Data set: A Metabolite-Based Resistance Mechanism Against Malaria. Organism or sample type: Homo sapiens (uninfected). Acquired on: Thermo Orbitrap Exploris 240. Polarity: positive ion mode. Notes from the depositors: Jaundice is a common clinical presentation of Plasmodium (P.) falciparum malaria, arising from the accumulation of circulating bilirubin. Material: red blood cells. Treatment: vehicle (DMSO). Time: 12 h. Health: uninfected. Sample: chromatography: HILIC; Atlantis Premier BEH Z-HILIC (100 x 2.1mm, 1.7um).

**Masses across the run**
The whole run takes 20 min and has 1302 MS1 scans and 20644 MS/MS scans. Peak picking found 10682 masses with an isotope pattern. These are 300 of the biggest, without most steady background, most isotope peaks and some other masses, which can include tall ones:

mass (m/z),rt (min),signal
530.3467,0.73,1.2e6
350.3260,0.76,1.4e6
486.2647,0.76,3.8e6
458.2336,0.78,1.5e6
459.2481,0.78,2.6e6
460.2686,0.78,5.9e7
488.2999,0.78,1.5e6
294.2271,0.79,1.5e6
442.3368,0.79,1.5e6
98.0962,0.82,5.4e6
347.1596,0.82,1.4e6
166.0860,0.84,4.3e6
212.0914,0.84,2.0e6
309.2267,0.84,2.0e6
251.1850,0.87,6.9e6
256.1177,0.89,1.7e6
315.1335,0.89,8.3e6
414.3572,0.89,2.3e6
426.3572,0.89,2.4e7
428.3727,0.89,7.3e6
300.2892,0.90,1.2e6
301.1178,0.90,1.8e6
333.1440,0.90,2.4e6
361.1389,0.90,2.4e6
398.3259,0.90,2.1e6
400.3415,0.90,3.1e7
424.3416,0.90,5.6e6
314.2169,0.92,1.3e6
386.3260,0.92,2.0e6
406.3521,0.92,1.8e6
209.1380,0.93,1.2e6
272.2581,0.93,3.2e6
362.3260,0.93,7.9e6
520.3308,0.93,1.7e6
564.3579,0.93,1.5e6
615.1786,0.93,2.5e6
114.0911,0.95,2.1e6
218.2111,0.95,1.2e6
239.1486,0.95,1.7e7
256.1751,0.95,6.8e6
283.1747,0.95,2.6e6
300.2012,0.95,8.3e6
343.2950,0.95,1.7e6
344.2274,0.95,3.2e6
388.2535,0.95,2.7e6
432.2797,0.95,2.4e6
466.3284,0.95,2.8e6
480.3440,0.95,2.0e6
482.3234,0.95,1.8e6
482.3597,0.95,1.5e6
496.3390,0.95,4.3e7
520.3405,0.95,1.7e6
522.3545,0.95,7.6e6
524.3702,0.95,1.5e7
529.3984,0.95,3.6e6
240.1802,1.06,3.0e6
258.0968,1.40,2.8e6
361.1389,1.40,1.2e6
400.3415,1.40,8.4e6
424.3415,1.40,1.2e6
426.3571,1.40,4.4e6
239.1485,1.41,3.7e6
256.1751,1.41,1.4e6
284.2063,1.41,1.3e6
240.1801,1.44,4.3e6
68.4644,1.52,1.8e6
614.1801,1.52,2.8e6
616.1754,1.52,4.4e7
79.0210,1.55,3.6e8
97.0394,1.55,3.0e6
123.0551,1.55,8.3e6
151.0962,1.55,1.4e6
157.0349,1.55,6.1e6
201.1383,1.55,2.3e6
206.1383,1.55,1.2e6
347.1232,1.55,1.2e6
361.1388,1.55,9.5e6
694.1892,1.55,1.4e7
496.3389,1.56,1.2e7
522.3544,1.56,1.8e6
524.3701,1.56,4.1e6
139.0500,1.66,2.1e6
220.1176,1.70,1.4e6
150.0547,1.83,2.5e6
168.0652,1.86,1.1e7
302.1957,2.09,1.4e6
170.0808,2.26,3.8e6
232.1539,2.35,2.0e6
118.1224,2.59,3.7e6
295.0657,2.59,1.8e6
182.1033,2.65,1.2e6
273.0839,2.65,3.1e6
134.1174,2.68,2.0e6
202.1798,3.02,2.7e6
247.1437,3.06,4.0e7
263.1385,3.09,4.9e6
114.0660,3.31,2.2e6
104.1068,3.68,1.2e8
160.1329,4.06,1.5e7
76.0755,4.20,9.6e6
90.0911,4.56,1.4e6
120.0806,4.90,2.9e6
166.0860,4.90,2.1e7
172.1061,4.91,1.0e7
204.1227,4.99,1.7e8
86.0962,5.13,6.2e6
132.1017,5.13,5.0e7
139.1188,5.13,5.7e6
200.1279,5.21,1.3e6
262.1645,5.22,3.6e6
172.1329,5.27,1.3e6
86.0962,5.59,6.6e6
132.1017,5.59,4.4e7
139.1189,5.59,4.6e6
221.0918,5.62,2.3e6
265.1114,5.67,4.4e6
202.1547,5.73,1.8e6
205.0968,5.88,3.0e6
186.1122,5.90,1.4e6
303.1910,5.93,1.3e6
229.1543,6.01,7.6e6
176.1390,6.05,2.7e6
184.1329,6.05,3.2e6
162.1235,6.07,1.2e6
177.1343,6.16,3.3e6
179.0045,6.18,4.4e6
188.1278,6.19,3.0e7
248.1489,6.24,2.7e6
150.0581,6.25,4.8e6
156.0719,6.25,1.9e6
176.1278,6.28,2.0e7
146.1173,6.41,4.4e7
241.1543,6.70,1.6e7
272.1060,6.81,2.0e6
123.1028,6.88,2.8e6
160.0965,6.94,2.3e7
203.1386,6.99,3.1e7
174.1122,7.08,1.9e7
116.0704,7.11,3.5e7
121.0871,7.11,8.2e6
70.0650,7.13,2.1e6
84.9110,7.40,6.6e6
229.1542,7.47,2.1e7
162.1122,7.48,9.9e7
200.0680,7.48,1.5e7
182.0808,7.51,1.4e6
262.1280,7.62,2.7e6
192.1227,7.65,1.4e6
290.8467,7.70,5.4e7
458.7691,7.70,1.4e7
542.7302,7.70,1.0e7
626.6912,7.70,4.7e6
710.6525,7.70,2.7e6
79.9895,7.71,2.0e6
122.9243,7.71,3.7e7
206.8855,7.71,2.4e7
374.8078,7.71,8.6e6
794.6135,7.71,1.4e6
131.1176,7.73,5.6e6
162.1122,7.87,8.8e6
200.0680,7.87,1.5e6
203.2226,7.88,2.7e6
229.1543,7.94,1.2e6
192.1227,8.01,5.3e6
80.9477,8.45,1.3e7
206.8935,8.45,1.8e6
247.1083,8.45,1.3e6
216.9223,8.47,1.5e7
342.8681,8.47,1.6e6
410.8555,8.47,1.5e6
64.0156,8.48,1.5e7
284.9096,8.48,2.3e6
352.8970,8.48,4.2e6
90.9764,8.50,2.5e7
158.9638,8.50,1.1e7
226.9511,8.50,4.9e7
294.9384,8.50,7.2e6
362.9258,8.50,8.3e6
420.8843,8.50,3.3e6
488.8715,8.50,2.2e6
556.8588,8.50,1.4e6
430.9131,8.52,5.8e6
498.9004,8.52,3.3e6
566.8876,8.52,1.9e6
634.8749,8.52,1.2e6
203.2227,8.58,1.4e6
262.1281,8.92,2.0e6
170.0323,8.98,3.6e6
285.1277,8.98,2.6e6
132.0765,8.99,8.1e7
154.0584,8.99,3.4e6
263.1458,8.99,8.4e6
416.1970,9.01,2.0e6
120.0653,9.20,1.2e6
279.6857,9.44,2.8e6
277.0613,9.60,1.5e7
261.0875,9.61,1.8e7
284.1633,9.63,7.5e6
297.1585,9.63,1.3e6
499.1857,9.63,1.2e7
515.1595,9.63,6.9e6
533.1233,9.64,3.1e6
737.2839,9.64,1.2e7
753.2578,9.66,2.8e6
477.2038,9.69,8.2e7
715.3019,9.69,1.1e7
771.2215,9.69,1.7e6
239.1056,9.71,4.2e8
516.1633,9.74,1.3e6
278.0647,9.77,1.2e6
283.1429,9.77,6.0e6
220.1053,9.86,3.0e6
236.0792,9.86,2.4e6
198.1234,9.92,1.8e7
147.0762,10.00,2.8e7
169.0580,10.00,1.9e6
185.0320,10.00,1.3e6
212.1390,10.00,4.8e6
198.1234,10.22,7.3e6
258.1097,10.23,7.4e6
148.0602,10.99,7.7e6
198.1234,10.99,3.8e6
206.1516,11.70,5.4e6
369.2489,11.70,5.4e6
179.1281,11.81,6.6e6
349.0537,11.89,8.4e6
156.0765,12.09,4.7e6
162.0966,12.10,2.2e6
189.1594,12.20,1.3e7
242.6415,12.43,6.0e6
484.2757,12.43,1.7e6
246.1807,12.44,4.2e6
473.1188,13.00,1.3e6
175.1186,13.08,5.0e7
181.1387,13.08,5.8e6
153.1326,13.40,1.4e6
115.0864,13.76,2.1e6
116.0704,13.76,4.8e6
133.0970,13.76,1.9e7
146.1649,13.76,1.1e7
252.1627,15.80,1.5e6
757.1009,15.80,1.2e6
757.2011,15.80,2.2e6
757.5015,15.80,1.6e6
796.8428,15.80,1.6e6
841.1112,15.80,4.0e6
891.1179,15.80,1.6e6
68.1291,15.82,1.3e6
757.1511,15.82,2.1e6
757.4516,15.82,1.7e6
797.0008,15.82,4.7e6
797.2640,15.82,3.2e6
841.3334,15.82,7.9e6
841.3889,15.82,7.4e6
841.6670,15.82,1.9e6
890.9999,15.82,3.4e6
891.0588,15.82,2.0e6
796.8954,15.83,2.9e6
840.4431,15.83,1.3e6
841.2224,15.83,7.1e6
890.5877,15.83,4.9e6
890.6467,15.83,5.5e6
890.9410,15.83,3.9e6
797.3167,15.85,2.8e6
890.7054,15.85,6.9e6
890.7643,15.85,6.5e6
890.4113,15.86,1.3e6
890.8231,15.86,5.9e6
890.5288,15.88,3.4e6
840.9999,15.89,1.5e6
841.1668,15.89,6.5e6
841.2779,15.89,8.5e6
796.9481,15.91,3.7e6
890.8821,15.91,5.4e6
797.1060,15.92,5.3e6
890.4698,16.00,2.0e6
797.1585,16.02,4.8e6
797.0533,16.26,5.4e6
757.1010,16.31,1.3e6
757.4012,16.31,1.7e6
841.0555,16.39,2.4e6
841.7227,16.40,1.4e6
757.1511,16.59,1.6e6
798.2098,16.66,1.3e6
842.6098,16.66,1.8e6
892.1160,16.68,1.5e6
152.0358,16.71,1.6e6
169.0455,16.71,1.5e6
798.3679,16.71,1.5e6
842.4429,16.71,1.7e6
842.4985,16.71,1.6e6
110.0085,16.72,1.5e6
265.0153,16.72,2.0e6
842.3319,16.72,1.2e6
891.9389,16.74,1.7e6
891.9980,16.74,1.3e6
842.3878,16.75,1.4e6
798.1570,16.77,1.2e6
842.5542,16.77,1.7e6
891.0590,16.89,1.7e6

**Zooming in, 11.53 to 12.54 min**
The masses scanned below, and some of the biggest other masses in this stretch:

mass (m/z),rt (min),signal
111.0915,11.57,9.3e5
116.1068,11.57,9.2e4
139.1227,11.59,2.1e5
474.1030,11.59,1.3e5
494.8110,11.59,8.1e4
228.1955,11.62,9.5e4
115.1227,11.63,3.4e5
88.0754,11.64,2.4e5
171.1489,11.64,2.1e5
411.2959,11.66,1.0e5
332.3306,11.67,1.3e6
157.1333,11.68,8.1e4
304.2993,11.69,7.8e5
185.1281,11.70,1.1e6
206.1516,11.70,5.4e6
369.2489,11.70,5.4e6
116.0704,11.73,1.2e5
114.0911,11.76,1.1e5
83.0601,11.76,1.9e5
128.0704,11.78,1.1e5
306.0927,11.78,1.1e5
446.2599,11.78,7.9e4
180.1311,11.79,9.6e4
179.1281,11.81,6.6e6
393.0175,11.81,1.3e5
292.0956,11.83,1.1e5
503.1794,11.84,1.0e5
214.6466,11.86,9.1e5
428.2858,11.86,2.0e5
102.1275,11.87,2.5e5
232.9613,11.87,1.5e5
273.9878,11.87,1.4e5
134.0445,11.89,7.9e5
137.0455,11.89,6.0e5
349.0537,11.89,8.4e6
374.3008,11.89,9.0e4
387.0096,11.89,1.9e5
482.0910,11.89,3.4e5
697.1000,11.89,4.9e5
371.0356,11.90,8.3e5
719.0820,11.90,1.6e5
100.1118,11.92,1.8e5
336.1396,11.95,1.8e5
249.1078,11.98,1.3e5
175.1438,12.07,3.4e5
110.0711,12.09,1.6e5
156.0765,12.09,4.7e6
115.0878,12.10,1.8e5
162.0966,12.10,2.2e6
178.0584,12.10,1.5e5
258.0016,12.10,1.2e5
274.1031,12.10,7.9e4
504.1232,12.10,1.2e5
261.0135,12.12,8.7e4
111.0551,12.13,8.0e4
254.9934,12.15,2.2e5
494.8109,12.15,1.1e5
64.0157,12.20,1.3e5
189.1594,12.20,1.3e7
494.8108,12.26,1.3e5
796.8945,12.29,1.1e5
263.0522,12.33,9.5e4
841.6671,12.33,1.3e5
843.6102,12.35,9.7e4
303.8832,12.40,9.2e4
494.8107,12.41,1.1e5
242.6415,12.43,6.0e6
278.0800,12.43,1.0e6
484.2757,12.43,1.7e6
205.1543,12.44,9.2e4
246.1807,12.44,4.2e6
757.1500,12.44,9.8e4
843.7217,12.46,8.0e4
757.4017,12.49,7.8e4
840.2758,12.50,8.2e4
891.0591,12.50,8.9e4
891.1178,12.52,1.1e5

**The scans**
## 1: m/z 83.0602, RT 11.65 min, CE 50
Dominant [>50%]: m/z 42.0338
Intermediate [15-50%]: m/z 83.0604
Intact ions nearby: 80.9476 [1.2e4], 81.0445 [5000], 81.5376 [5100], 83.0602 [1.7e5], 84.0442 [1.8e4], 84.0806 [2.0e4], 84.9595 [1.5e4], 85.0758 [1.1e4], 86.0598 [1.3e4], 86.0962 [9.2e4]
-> Composition C4H7N2+; not identified further. (p = 1.00).
Annotated peaks:
- 42.0338 C2H4N+ loss of C2H3N
- 83.0604 C4H7N2+ (precursor)

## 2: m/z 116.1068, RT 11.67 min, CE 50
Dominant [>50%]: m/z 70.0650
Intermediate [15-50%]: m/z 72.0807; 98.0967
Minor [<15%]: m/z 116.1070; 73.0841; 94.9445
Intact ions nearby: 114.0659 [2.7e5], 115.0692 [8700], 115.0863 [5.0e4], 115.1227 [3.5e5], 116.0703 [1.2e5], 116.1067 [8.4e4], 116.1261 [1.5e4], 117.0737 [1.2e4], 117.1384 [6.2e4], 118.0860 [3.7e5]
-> Composition C6H14NO+; not identified further. (p = 1.00).
Annotated peaks:
- 70.0650 C4H8N+ loss of C2H6O
- 72.0807 C4H10N+ loss of C2H4O
- 98.0967 C6H12N+ loss of H2O
- 116.1070 C6H14NO+ (precursor)

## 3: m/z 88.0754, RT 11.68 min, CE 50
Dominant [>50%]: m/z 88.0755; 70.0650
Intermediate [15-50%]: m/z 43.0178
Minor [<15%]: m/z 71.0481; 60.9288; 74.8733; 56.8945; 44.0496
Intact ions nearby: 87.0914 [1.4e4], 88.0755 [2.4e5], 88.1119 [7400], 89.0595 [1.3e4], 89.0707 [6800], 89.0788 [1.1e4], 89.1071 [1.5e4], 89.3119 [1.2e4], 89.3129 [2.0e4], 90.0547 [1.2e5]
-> C4H10NO+; most likely C4H9NO as [M+H]+. No structure assigned. (p = 0.92).
Candidates for C4H9NO [M+H]+, with the chance of each:
- 0.11 3-aminobutan-2-one, CC(=O)C(C)N
- 0.03 4-iminobutan-2-ol, CC(O)CC=N
- 0.86 none of these
Annotated peaks:
- 43.0178 C2H3O+ loss of C2H7N
- 44.0496 C2H6N+ loss of C2H4O
- 70.0650 C4H8N+ loss of H2O
- 71.0481 C4H7O+ loss of NH3
- 88.0755 C4H10NO+ (precursor)

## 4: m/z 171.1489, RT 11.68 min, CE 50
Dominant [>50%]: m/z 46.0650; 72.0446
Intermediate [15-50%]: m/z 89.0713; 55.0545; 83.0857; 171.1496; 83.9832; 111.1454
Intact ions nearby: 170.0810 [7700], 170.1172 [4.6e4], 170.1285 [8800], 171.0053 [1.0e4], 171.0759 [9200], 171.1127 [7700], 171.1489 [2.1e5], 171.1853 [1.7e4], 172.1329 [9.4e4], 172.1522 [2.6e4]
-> C9H18N2O, seen as [M+H]+; assigned to 3-Cyclohexyl-1,1-dimethylurea, CN(C)C(=O)NC1CCCCC1. (p = 0.92). Class: Organic carbonic acids and derivatives.
Candidates for C9H18N2O [M+H]+, with the chance of each:
- 0.92 3-Cyclohexyl-1,1-dimethylurea, CN(C)C(=O)NC1CCCCC1
- 0.08 none of these
Annotated peaks:
- 46.0650 C2H8N+
- 55.0545 C4H7+
- 72.0446 C3H6NO+ loss of C6H13N
- 83.0857 C6H11+ (piece *C1CCCCC1)
- 89.0713 C3H9N2O+ loss of C6H10
- 171.1496 C9H19N2O+ (precursor)

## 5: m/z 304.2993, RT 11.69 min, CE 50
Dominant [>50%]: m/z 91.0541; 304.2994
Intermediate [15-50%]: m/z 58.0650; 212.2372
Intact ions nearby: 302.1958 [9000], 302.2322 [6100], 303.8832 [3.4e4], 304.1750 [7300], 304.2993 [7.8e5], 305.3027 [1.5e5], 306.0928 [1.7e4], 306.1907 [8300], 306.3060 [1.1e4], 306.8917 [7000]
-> Benzododecinium, CCCCCCCCCCCC[N+](C)(C)Cc1ccccc1 or a close isomer (C21H38N, [M]+). (p = 0.97). Class: Benzene and substituted derivatives.
Annotated peaks:
- 58.0650 C3H8N+
- 91.0541 C7H7+
- 212.2372 C14H30N+ loss of C7H8
- 304.2994 C21H38N+ (precursor)

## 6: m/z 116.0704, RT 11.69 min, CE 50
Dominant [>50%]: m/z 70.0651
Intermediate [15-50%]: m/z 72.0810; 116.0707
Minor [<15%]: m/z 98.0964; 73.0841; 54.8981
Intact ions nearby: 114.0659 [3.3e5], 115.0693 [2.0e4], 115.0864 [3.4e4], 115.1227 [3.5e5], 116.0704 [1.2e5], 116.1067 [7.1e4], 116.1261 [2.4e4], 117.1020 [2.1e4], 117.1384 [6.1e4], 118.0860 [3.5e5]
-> C5H9NO2, seen as [M+H]+; assigned to Proline, O=C(O)C1CCCN1. (p = 0.94). Class: Carboxylic acids and derivatives.
Candidates for C5H9NO2 [M+H]+, with the chance of each:
- 0.94 Proline, O=C(O)C1CCCN1
- 0.06 none of these
Annotated peaks:
- 70.0651 C4H8N+ pyrrolinium (proline/pyrrolidine immonium)
- 72.0810 C4H10N+ loss of CO2
- 116.0707 C5H10NO2+ (precursor)

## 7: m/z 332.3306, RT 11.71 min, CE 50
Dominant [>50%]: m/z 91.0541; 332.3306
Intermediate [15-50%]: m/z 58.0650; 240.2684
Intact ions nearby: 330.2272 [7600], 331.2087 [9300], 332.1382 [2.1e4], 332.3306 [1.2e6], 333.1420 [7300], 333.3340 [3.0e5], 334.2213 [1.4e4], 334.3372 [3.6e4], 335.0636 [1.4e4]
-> Composition C23H42N+; not identified further. (p = 1.00). Class: Benzene and substituted derivatives.
Annotated peaks:
- 58.0650 C3H8N+
- 91.0541 C7H7+
- 240.2684 C16H34N+ loss of C7H8
- 332.3306 C23H42N+ (precursor)

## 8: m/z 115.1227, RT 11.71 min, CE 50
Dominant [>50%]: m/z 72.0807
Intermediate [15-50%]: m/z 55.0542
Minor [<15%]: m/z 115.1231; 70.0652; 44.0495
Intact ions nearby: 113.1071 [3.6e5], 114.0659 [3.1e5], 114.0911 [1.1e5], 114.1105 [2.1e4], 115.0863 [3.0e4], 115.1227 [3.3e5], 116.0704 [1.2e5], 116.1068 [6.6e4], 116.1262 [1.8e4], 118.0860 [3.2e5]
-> C6H15N2+; most likely C6H14N2 as [M+H]+. No structure assigned. (p = 0.74).
Candidates for C6H14N2 [M+H]+, with the chance of each:
- 0.05 2,4,5-trimethylimidazolidine, CC1NC(C)C(C)N1
- 0.04 2-methyl-1,3-diazepane, CC1NCCCCN1
- 0.04 N'-ethenylbutane-1,4-diamine, C=CNCCCCN
- 0.03 2-(aziridin-1-yl)-2-methylpropan-1-amine, CC(C)(CN)N1CC1
- 0.84 none of these
Annotated peaks:
- 44.0495 C2H6N+ loss of C4H9N
- 55.0542 C4H7+ loss of C2H8N2
- 70.0652 C4H8N+ loss of C2H7N
- 72.0807 C4H10N+ loss of C2H5N
- 115.1231 C6H15N2+ (precursor)

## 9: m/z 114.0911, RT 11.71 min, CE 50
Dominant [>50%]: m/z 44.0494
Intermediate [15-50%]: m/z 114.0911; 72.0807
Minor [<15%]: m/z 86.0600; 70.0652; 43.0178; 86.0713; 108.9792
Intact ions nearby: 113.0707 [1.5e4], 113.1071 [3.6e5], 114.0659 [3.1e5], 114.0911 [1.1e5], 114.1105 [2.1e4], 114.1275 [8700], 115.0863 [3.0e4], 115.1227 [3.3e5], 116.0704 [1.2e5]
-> Composition C6H12NO+; not identified further. (p = 0.97).
Annotated peaks:
- 43.0178 C2H3O+ loss of C4H9N
- 44.0494 C2H6N+ loss of C4H6O
- 70.0652 C4H8N+ loss of C2H4O
- 72.0807 C4H10N+ loss of C2H2O
- 86.0600 C4H8NO+ loss of C2H4
- 114.0911 C6H12NO+ (precursor)

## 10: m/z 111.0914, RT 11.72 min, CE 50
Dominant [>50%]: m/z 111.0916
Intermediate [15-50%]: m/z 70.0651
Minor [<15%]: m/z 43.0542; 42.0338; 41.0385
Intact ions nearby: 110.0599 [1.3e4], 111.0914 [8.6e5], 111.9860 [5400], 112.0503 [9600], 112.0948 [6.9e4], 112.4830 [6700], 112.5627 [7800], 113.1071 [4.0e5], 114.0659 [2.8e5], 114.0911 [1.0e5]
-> Composition C6H11N2+; not identified further. (p = 0.99).
Annotated peaks:
- 41.0385 C3H5+ loss of C3H6N2
- 42.0338 C2H4N+ loss of C4H7N
- 43.0542 C3H7+ loss of C3H4N2
- 70.0651 C4H8N+ loss of C2H3N
- 111.0916 C6H11N2+ (precursor)

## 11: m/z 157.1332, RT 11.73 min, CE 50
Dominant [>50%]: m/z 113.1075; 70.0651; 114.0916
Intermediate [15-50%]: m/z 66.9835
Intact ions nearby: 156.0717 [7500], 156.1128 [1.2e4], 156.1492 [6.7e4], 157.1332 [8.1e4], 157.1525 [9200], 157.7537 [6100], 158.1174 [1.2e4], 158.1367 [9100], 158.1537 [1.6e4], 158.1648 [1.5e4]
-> C8H17N2O+; most likely C8H16N2O as [M+H]+. No structure assigned. (p = 0.91).
Annotated peaks:
- 70.0651 C4H8N+ loss of C4H9NO
- 113.1075 C6H13N2+ loss of C2H4O
- 114.0916 C6H12NO+ loss of C2H5N

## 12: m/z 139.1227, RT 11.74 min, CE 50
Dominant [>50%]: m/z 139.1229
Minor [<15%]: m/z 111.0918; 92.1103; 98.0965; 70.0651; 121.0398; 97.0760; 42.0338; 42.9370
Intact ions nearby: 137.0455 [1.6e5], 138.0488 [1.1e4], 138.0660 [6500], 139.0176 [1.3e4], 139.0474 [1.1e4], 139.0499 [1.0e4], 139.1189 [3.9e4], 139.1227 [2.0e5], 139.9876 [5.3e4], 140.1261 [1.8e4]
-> Composition C8H15N2+; not identified further. (p = 0.99).
Annotated peaks:
- 42.0338 C2H4N+ loss of C6H11N
- 70.0651 C4H8N+ loss of C4H7N
- 97.0760 C5H9N2+ loss of C3H6
- 98.0965 C6H12N+ loss of C2H3N
- 111.0918 C6H11N2+ loss of C2H4
- 139.1229 C8H15N2+ (precursor)

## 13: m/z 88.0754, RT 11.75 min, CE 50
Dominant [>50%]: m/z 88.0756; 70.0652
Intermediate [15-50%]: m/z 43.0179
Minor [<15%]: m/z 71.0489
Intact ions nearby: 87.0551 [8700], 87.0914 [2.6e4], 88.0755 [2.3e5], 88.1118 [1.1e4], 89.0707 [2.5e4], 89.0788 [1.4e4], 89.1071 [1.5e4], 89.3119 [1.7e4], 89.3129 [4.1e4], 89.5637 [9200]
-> C4H10NO+; most likely C4H9NO as [M+H]+. No structure assigned. (p = 0.95).
Candidates for C4H9NO [M+H]+, with the chance of each:
- 0.12 3-aminobutan-2-one, CC(=O)C(C)N
- 0.03 4-iminobutan-2-ol, CC(O)CC=N
- 0.85 none of these
Annotated peaks:
- 43.0179 C2H3O+ loss of C2H7N
- 70.0652 C4H8N+ loss of H2O
- 71.0489 C4H7O+ loss of NH3
- 88.0756 C4H10NO+ (precursor)

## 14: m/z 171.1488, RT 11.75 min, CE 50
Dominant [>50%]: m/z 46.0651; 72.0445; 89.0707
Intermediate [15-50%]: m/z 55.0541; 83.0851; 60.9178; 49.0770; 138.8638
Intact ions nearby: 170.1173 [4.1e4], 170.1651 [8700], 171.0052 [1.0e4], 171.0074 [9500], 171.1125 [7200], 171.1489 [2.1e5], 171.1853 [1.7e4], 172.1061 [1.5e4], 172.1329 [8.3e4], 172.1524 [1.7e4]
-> C9H18N2O, seen as [M+H]+; assigned to 3-Cyclohexyl-1,1-dimethylurea, CN(C)C(=O)NC1CCCCC1. (p = 0.91). Class: Organic carbonic acids and derivatives.
Candidates for C9H18N2O [M+H]+, with the chance of each:
- 0.91 3-Cyclohexyl-1,1-dimethylurea, CN(C)C(=O)NC1CCCCC1
- 0.09 none of these
Annotated peaks:
- 46.0651 C2H8N+
- 55.0541 C4H7+
- 72.0445 C3H6NO+ loss of C6H13N
- 83.0851 C6H11+ (piece *C1CCCCC1)
- 89.0707 C3H9N2O+ loss of C6H10

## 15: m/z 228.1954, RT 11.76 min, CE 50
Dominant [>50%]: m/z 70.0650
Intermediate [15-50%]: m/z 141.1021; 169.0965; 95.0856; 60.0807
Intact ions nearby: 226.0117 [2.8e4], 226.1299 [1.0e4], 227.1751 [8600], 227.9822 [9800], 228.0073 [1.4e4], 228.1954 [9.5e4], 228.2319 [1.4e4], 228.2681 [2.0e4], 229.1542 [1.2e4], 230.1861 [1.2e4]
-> Composition C13H26NO2+; not identified further. (p = 0.98).
Annotated peaks:
- 60.0807 C3H10N+
- 70.0650 C4H8N+
- 95.0856 C7H11+

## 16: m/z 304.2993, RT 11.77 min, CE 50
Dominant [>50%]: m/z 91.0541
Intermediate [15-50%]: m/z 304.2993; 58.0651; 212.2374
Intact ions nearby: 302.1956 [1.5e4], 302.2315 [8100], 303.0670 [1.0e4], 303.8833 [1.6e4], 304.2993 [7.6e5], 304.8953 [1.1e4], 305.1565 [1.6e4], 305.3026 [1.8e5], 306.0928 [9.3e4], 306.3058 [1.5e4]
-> Benzododecinium, CCCCCCCCCCCC[N+](C)(C)Cc1ccccc1 or a close isomer (C21H38N, [M]+). (p = 0.97). Class: Benzene and substituted derivatives.
Annotated peaks:
- 58.0651 C3H8N+
- 91.0541 C7H7+
- 212.2374 C14H30N+ loss of C7H8
- 304.2993 C21H38N+ (precursor)

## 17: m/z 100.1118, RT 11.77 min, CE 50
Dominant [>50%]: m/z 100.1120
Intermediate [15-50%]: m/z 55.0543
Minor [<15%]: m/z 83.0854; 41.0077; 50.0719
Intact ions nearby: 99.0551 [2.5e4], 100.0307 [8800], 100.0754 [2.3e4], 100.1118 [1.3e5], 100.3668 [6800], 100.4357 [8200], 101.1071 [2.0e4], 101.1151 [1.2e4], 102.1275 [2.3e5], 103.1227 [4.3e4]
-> Composition C6H14N+; not identified further. (p = 1.00).
Annotated peaks:
- 55.0543 C4H7+ loss of C2H7N
- 83.0854 C6H11+ loss of NH3
- 100.1120 C6H14N+ (precursor)

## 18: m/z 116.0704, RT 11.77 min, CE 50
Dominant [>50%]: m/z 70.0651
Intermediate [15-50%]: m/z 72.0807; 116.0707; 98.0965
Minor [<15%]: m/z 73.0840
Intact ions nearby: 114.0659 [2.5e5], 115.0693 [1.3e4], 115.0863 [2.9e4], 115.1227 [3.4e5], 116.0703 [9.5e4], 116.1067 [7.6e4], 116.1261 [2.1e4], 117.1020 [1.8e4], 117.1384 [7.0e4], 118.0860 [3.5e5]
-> C5H9NO2, seen as [M+H]+; assigned to Proline, O=C(O)C1CCCN1. (p = 0.94). Class: Carboxylic acids and derivatives.
Candidates for C5H9NO2 [M+H]+, with the chance of each:
- 0.94 Proline, O=C(O)C1CCCN1
- 0.06 none of these
Annotated peaks:
- 70.0651 C4H8N+ pyrrolinium (proline/pyrrolidine immonium)
- 72.0807 C4H10N+ loss of CO2
- 116.0707 C5H10NO2+ (precursor)

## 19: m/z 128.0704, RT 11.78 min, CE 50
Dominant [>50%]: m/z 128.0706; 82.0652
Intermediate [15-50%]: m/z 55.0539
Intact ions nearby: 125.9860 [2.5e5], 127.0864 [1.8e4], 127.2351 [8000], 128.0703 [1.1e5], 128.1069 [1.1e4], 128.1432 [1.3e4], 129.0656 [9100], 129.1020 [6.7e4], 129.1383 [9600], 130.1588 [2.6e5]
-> Composition C6H10NO2+; not identified further. (p = 1.00).
Candidates, with the chance of each:
- 0.31 O=C(O)C1=NCCCC1 as [M+H]+
- 0.07 Isoguvacine, O=C(O)C1=CCNCC1 as [M+H]+
- 0.04 O=C(O)C1CCC(O)CN1 as [M+H-H2O]+
- 0.04 4-Methylene-proline, C=C1CNC(C(=O)O)C1 as [M+H]+
- 0.54 none of these
Annotated peaks:
- 55.0539 C4H7+ loss of C2H3NO2
- 82.0652 C5H8N+ loss of CH2O2
- 128.0706 C6H10NO2+ (precursor)

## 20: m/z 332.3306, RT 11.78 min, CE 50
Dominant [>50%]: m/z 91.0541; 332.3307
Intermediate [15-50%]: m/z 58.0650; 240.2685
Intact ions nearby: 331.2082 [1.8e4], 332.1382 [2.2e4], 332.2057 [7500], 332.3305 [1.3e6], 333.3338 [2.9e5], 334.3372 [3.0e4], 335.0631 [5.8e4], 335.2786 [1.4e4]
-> Composition C23H42N+; not identified further. (p = 1.00). Class: Benzene and substituted derivatives.
Annotated peaks:
- 58.0650 C3H8N+
- 91.0541 C7H7+
- 240.2685 C16H34N+ loss of C7H8
- 332.3307 C23H42N+ (precursor)

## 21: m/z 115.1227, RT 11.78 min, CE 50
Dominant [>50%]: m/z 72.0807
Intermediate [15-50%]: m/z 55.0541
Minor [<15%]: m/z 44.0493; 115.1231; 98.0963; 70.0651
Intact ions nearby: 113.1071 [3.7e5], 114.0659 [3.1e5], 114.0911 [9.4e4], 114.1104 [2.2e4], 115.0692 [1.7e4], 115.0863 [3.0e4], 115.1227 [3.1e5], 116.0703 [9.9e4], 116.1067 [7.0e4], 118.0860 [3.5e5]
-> C6H15N2+; most likely C6H14N2 as [M+H]+. No structure assigned. (p = 0.74).
Candidates for C6H14N2 [M+H]+, with the chance of each:
- 0.05 2,4,5-trimethylimidazolidine, CC1NC(C)C(C)N1
- 0.04 2-methyl-1,3-diazepane, CC1NCCCCN1
- 0.04 N'-ethenylbutane-1,4-diamine, C=CNCCCCN
- 0.03 2-(aziridin-1-yl)-2-methylpropan-1-amine, CC(C)(CN)N1CC1
- 0.84 none of these
Annotated peaks:
- 44.0493 C2H6N+ loss of C4H9N
- 55.0541 C4H7+ loss of C2H8N2
- 70.0651 C4H8N+ loss of C2H7N
- 72.0807 C4H10N+ loss of C2H5N
- 98.0963 C6H12N+ loss of NH3
- 115.1231 C6H15N2+ (precursor)

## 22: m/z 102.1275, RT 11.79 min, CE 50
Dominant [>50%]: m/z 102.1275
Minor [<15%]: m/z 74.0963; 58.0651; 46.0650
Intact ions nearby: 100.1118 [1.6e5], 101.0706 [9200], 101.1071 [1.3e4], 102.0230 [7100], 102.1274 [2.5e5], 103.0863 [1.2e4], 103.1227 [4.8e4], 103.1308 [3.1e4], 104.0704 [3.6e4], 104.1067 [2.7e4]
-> Composition C6H16N+; not identified further. Possibly formed in the source. (p = 1.00).
Annotated peaks:
- 46.0650 C2H8N+ loss of C4H8
- 58.0651 C3H8N+ loss of C3H8
- 74.0963 C4H12N+ loss of C2H4
- 102.1275 C6H16N+ (precursor)

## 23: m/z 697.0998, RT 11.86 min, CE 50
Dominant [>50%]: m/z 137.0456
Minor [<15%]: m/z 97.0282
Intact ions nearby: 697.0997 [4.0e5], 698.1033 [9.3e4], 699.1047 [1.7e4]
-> Composition C20H27N8O16P2+; not identified further. (p = 0.99). Class: Purine nucleotides.
Annotated peaks:
- 97.0282 C5H5O2+
- 137.0456 C5H5N4O+

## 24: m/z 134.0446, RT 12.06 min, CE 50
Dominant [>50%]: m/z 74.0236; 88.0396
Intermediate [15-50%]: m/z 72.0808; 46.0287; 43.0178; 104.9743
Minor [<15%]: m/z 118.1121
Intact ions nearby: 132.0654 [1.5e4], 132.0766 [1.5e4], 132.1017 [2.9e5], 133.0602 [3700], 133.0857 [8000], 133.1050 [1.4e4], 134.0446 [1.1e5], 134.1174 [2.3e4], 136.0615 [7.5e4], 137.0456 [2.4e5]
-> C4H7NO4, seen as [M+H]+; assigned to Aspartic acid, NC(CC(=O)O)C(=O)O. (p = 0.92). Class: Carboxylic acids and derivatives.
Candidates for C4H7NO4 [M+H]+, with the chance of each:
- 0.92 Aspartic acid, NC(CC(=O)O)C(=O)O
- 0.08 none of these
Annotated peaks:
- 43.0178 C2H3O+ loss of C2H5NO3
- 46.0287 CH4NO+ loss of C3H4O3
- 74.0236 C2H4NO2+ loss of C2H4O2
- 88.0396 C3H6NO2+ loss of CH2O2

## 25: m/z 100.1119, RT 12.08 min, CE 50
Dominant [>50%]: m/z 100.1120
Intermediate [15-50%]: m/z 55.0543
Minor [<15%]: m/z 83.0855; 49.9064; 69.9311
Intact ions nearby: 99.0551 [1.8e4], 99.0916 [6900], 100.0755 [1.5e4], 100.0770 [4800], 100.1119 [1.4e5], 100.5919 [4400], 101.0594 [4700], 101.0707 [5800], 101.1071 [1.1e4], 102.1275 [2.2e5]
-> Composition C6H14N+; not identified further. (p = 1.00).
Annotated peaks:
- 55.0543 C4H7+ loss of C2H7N
- 83.0855 C6H11+ loss of NH3
- 100.1120 C6H14N+ (precursor)

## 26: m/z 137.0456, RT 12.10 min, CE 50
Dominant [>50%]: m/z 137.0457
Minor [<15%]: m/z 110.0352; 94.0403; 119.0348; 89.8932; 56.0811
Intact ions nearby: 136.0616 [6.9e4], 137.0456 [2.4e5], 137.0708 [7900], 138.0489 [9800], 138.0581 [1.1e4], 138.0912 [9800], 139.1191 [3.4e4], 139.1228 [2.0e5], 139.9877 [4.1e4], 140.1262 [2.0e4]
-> This mass peaks at the same time as that of scan 23, which has this ion among its fragments, so it may be a piece broken off in the ion source. Without that clue: Composition C5H5N4O+; not identified further. Possibly formed in the source. (p = 1.00).
Annotated peaks:
- 94.0403 C4H4N3+ loss of HNCO
- 110.0352 C4H4N3O+ loss of HCN
- 119.0348 C5H3N4+ loss of H2O
- 137.0457 C5H5N4O+ (precursor)

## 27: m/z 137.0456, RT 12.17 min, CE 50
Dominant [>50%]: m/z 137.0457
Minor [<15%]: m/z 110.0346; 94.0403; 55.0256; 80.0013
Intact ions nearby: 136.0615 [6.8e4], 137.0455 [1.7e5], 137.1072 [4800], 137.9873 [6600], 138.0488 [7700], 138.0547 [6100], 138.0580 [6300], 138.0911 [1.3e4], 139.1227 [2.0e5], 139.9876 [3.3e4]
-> This mass peaks at the same time as that of scan 23, whose fragments include this mass, so it may be a piece formed before the scan. From this scan alone: Composition C5H5N4O+; not identified further. Possibly formed in the source. (p = 1.00).
Annotated peaks:
- 80.0013 C3N2O+•
- 94.0403 C4H4N3+ loss of HNCO
- 110.0346 C4H4N3O+ loss of HCN
- 137.0457 C5H5N4O+ (precursor)

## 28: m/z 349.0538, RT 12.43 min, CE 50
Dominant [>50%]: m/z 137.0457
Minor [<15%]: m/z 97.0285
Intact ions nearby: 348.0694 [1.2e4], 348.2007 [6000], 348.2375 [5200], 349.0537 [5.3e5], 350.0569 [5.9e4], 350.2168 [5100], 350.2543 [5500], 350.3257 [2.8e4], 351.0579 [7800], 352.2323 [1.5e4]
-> Likely Inosine-5'-monophosphate, O=c1nc[nH]c2c1ncn2C1OC(COP(=O)(O)O)C(O)C1O (C10H13N4O8P, [M+H]+). (p = 0.88).
Candidates for C10H13N4O8P [M+H]+, with the chance of each:
- 0.88 Inosine-5'-monophosphate, O=c1nc[nH]c2c1ncn2C1OC(COP(=O)(O)O)C(O)C1O
- 0.12 none of these
Annotated peaks:
- 97.0285 C5H5O2+
- 137.0457 C5H5N4O+ (piece *n1cnc2c(=O)nc[nH]c21)

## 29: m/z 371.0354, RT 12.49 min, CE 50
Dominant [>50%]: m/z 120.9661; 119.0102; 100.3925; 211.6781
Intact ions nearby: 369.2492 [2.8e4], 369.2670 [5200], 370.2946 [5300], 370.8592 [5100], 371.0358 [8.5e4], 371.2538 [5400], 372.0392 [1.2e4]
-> Elutes with scan 28, and together they fit one molecule, C10H13N4O8P, as [M+H]+ there and [M+Na]+ here. The ion is then C10H13N4NaO8P+.

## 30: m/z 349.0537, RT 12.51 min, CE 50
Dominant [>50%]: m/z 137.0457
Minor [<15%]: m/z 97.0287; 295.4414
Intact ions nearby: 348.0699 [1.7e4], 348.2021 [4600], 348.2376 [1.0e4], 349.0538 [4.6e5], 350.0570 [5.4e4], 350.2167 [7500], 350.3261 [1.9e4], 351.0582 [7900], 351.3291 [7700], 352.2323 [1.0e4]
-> Likely Inosine-5'-monophosphate, O=c1nc[nH]c2c1ncn2C1OC(COP(=O)(O)O)C(O)C1O (C10H13N4O8P, [M+H]+). (p = 0.88). Class: Purine nucleotides.
Candidates for C10H13N4O8P [M+H]+, with the chance of each:
- 0.88 Inosine-5'-monophosphate, O=c1nc[nH]c2c1ncn2C1OC(COP(=O)(O)O)C(O)C1O
- 0.12 none of these
Annotated peaks:
- 97.0287 C5H5O2+
- 137.0457 C5H5N4O+ (piece *n1cnc2c(=O)nc[nH]c21)

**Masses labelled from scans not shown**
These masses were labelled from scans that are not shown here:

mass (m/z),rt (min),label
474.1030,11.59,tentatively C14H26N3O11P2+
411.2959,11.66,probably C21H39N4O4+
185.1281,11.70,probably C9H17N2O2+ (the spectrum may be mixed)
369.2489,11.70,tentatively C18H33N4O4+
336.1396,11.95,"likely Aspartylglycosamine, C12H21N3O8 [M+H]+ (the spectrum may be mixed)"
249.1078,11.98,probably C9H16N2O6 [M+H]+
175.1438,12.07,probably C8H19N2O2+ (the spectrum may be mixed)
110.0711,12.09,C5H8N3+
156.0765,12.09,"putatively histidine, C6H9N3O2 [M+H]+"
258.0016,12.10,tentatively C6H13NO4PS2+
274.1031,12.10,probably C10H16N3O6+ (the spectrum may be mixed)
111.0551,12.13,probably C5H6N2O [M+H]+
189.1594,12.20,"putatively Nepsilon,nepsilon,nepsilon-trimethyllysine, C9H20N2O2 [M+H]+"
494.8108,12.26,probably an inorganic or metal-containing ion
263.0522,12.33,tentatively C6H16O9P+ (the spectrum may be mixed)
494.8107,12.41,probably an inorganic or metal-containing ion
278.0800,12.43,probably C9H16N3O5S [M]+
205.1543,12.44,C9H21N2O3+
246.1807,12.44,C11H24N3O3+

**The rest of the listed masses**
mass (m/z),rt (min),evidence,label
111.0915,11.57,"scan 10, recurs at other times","C6H11N2+ (perhaps background, or a peak's tail)"
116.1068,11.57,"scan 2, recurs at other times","C6H14NO+ (perhaps background, or a peak's tail)"
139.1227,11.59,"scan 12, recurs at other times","C8H15N2+ (perhaps background, or a peak's tail)"
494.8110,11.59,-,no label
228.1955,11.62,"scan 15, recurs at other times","C13H26NO2+ (perhaps background, or a peak's tail)"
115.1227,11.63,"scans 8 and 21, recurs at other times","probably C6H14N2 [M+H]+ (perhaps background, or a peak's tail)"
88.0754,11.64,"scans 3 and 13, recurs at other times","probably C4H9NO [M+H]+ (perhaps background, or a peak's tail)"
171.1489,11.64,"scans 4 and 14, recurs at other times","3-Cyclohexyl-1,1-dimethylurea, C9H18N2O [M+H]+ (perhaps background, or a peak's tail)"
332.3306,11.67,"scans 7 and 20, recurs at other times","C23H42N+ (perhaps background, or a peak's tail)"
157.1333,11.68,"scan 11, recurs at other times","probably C8H16N2O [M+H]+ (perhaps background, or a peak's tail)"
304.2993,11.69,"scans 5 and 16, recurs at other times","Benzododecinium or an isomer, C21H38N [M]+, usually a lab contaminant (perhaps background, or a peak's tail)"
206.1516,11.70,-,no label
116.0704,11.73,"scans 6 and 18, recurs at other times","Proline, C5H9NO2 [M+H]+ (perhaps background, or a peak's tail)"
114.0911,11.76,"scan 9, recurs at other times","C6H12NO+ (perhaps background, or a peak's tail)"
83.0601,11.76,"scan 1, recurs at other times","C4H7N2+ (perhaps background, or a peak's tail)"
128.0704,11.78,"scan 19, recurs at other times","C6H10NO2+ (perhaps background, or a peak's tail)"
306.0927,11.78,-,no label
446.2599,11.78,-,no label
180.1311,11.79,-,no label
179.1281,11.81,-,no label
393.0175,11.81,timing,probably [M+2Na-H]+ of the molecule that gives 349.0537 (likely Inosine-5'-monophosphate)
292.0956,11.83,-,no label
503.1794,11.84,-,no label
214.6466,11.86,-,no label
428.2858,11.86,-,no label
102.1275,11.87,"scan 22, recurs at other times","C6H16N+ (perhaps background, or a peak's tail)"
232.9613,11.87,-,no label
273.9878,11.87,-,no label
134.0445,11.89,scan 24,"Aspartic acid, C4H7NO4 [M+H]+"
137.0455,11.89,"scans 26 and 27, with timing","C5H5N4O+, probably an in-source fragment of the molecule that gives 349.0537 (likely Inosine-5'-monophosphate)"
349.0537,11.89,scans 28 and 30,"likely Inosine-5'-monophosphate, C10H13N4O8P [M+H]+"
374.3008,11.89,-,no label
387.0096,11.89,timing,probably [M+K]+ of the molecule that gives 349.0537 (likely Inosine-5'-monophosphate)
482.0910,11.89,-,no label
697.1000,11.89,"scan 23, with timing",probably [2M+H]+ of the molecule that gives 349.0537 (likely Inosine-5'-monophosphate)
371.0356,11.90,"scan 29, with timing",probably [M+Na]+ of the molecule that gives 349.0537 (likely Inosine-5'-monophosphate)
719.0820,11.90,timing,probably [2M+Na]+ of the molecule that gives 349.0537 (likely Inosine-5'-monophosphate)
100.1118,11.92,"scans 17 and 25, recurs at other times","C6H14N+ (perhaps background, or a peak's tail)"
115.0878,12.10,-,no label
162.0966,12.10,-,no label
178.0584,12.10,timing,probably [M+Na]+ of the molecule that gives 156.0765 (putatively histidine)
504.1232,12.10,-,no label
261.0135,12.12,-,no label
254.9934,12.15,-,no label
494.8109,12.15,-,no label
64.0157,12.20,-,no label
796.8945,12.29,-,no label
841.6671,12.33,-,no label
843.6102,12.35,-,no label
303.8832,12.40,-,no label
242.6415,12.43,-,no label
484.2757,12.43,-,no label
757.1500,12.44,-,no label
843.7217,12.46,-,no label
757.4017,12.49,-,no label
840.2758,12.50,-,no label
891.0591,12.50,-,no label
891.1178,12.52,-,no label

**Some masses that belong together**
- At 11.89 min, 7 masses probably come from one molecule, likely Inosine-5'-monophosphate (C10H13N4O8P): 349.0537 [M+H]+, 371.0356 [M+Na]+, 387.0096 [M+K]+, 393.0175 [M+2Na-H]+, 697.1000 [2M+H]+, 719.0820 [2M+Na]+ and 137.0455 fragment.
- At 12.09 min, 2 masses probably come from one molecule, putatively histidine (C6H9N3O2): 156.0765 [M+H]+ and 178.0584 [M+Na]+.